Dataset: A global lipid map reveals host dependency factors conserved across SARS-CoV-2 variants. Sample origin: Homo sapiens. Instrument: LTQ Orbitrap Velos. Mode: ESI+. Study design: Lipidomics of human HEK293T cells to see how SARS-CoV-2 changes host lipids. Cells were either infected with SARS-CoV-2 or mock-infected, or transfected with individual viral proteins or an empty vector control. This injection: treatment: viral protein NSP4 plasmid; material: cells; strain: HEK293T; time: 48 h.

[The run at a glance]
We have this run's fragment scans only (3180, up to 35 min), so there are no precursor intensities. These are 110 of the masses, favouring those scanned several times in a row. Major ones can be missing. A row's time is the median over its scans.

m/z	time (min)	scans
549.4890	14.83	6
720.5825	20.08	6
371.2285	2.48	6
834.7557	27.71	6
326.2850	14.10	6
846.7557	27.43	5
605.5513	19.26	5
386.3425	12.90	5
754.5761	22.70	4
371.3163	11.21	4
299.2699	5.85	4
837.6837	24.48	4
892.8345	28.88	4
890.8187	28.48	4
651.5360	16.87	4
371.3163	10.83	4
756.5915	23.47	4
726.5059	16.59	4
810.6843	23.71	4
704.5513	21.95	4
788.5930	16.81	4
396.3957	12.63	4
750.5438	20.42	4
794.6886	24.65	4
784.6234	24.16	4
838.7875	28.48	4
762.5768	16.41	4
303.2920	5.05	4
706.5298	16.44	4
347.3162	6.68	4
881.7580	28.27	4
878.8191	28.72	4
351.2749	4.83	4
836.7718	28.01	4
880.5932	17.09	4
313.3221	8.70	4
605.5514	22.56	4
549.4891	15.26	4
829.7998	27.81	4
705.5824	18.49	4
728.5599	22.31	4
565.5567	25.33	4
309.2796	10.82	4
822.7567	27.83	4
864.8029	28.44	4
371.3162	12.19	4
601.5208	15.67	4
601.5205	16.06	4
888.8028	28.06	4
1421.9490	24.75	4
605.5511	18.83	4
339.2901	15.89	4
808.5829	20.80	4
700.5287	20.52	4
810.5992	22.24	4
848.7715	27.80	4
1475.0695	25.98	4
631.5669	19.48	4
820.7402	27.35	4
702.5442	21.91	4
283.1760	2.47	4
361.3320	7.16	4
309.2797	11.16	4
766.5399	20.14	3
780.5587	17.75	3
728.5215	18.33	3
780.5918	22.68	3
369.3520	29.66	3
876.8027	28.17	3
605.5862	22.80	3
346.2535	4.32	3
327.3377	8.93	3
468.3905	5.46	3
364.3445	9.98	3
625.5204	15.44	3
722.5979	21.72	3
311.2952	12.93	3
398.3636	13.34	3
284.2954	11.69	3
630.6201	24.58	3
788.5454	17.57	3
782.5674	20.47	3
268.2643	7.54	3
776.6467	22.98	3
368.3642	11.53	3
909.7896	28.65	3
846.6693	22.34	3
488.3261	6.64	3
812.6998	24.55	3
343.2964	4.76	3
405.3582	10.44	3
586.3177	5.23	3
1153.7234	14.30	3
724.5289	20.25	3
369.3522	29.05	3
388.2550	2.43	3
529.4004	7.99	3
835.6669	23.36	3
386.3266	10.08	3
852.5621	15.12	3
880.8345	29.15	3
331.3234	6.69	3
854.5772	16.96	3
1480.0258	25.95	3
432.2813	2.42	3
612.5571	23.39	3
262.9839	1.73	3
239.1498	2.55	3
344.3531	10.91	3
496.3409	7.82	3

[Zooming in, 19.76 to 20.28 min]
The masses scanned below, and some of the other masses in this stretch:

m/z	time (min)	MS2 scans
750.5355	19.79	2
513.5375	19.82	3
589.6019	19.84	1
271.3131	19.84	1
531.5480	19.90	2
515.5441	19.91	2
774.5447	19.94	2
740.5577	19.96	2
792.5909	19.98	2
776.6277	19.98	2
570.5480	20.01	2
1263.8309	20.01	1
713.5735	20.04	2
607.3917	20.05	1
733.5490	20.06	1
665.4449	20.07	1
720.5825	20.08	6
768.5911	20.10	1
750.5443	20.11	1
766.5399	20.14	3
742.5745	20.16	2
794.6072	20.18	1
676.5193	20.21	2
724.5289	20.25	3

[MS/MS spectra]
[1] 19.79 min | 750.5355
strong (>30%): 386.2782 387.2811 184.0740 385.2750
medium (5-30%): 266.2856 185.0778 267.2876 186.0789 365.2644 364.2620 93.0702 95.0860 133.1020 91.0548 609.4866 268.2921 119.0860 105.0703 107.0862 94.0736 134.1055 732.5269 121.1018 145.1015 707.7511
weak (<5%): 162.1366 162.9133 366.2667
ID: Fragments with one fitting formula: 145.1015 C11H13+, 133.1020 C10H13+, 121.1018 C9H13+, 119.0860 C9H11+, 107.0862 C8H11+, 105.0703 C8H9+, 95.0860 C7H11+, 93.0702 C7H9+, 91.0548 C7H7+.

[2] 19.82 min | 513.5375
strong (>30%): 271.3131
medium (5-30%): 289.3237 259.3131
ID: Likely inorganic or metal-containing ion. A better scan would help confirm this. Confidence 0.78.

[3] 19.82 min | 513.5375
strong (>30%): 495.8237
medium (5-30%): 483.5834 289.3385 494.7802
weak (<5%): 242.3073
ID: Likely inorganic or metal-containing ion. A better scan would help confirm this. Confidence 0.78.

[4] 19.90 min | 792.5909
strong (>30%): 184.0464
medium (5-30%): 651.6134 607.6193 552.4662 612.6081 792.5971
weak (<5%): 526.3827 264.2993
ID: Best ion formula, uncertain: C46H83NO7P+. A better scan would help confirm this.

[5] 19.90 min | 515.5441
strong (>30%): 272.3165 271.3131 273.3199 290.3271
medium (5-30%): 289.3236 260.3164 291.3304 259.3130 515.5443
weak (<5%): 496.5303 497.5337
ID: Likely inorganic or metal-containing ion. A better scan would help confirm this. Confidence 0.78.

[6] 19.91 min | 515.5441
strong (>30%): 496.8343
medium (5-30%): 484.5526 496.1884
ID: Likely inorganic or metal-containing ion. A better scan would help confirm this. Confidence 0.78.

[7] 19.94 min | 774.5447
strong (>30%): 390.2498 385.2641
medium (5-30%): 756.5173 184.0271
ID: Best ion formula, uncertain: C45H77NO7P+. A better scan would help confirm this.

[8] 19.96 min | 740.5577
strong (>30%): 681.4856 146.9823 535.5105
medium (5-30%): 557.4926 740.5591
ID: Tentatively the lipid PC O-32:1 (C40H80NO7P, [M+Na]+). Confidence 0.55.
Peak formulas, by exact mass:
- m/z 740.5591 C40H80NNaO7P+ precursor
- m/z 681.4856 C37H71NaO7P+ loss of C3H9N
- m/z 535.5105 C35H67O3+
- m/z 146.9823 C2H5NaO4P+

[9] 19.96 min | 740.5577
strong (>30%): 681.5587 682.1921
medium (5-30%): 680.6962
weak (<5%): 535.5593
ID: Tentatively the lipid PC O-32:1 (C40H80NO7P, [M+Na]+). A better scan would help confirm this. Confidence 0.51.
Peak formulas, by exact mass:
- m/z 681.5587 C39H79NaO5P+ loss of CHNO2

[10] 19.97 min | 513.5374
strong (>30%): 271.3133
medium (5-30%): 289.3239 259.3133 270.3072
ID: Likely inorganic or metal-containing ion. A better scan would help confirm this. Confidence 0.78.

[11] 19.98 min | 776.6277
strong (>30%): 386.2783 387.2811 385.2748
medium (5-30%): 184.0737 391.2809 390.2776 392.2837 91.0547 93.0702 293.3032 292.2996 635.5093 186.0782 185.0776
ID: Fragments with one fitting formula: 93.0702 C7H9+, 91.0547 C7H7+.

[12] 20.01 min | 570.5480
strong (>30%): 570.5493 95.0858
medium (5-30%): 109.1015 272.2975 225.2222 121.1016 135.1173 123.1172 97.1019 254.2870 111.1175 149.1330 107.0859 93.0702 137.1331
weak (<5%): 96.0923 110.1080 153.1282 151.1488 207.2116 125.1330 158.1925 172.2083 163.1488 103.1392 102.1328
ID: Fragments with one fitting formula: 163.1488 C12H19+, 153.1282 C10H17O+, 151.1488 C11H19+, 149.1330 C11H17+, 137.1331 C10H17+, 135.1173 C10H15+, 125.1330 C9H17+, 123.1172 C9H15+, 121.1016 C9H13+, 111.1175 C8H15+, 109.1015 C8H13+, 107.0859 C8H11+, 97.1019 C7H13+, 95.0858 C7H11+, 93.0702 C7H9+.

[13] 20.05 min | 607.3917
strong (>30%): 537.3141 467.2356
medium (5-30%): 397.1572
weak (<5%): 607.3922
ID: Ion C38H56O4P+, likely [M+H]+ of C38H55O4P; structure open. Confidence 0.88. Likely class: Organic phosphoric acids and derivatives.
Peak formulas, by exact mass:
- m/z 607.3922 C38H56O4P+ precursor
- m/z 537.3141 C33H46O4P+ loss of C5H10
- m/z 467.2356 C28H36O4P+
- m/z 397.1572 C23H26O4P+
Ranked candidates for C38H55O4P [M+H]+:
- CCC(C)(C)c1ccc(OP(=O)(Oc2ccccc2)Oc2ccc(C(C)(C)CC)cc2C(C)(C)CC)c(C(C)(C)CC)c1 (in silico): 0.10
- CCC(C)(C)c1ccc(OP(=O)(Oc2ccc(C(C)(C)CC)cc2)Oc2ccc(C(C)(C)CC)cc2C(C)(C)CC)cc1 (in silico): 0.06
- none of these: 0.84

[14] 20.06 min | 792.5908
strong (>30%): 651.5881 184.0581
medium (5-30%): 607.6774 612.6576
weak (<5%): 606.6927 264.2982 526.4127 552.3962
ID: Tentatively the lipid PC O-38:6 (C46H82NO7P, [M+H]+). Confidence 0.57.

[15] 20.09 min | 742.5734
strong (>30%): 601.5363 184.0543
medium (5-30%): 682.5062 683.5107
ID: Tentatively the lipid PC O-34:3 (C42H80NO7P, [M+H]+). A better scan would help confirm this. Confidence 0.65.

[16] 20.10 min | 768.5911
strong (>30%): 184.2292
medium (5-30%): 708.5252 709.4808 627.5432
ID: Best ion formula, uncertain: C44H83NO7P+. Much of the strong signal is not assigned to this ion.

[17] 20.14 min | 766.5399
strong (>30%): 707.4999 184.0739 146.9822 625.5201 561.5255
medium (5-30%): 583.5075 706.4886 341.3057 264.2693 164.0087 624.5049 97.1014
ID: Composition C43H77NO8P+; not identified further. Confidence 0.98. Likely class: Glycerophospholipids.
Peak formulas, by exact mass:
- m/z 625.5201 C41H69O4+
- m/z 561.5255 C37H69O3+
- m/z 341.3057 C21H41O3+
- m/z 264.2693 C18H34N+
- m/z 184.0739 C5H15NO4P+
- m/z 97.1014 C7H13+

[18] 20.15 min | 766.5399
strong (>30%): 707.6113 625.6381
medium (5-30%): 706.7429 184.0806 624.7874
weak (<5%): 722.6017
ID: Best ion formula, uncertain: C43H77NO8P+. A better scan would help confirm this. Much of the strong signal is not assigned to this ion.

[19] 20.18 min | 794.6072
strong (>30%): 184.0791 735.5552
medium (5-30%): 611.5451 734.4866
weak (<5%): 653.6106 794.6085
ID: Best ion formula, uncertain: C46H85NO7P+. A better scan would help confirm this. Much of the strong signal is not assigned to this ion.

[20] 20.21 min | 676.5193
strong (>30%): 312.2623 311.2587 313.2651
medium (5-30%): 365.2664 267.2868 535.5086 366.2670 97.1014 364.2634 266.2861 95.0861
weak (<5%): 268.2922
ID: Fragments with one fitting formula: 97.1014 C7H13+, 95.0861 C7H11+.

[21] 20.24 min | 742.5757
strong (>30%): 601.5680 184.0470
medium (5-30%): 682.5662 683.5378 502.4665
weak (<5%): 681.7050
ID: Best ion formula, uncertain: C42H81NO7P+. Confidence 0.54.
Peak formulas, by exact mass:
- m/z 683.5378 C40H76O6P+ loss of C2H5NO
- m/z 601.5680 C37H78O3P+

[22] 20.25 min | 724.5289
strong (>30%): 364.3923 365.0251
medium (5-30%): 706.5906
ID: Best ion formula, uncertain: C41H75NO7P+.

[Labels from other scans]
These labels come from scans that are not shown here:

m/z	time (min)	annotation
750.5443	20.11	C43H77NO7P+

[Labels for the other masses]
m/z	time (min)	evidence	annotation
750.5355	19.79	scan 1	unknown
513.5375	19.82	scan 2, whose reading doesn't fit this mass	unknown
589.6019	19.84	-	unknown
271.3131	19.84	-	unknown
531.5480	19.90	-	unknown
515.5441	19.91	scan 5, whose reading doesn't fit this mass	unknown
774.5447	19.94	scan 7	tentatively C45H77NO7P+
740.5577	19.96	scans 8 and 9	tentatively PC O-32:1, C40H80NO7P [M+Na]+
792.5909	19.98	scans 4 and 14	tentatively PC O-38:6, C46H82NO7P [M+H]+
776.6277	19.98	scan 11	unknown
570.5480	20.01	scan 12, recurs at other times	unknown (perhaps background, or a peak's tail)
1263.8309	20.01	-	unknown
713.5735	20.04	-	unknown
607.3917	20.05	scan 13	probably C38H55O4P [M+H]+
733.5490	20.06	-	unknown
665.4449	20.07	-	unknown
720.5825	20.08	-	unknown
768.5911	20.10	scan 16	tentatively C44H83NO7P+ (the spectrum may be mixed)
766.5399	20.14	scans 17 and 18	C43H77NO8P+
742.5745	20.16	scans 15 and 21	tentatively PC O-34:3, C42H80NO7P [M+H]+
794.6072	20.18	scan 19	tentatively C46H85NO7P+ (the spectrum may be mixed)
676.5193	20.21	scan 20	unknown
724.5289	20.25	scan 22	tentatively C41H75NO7P+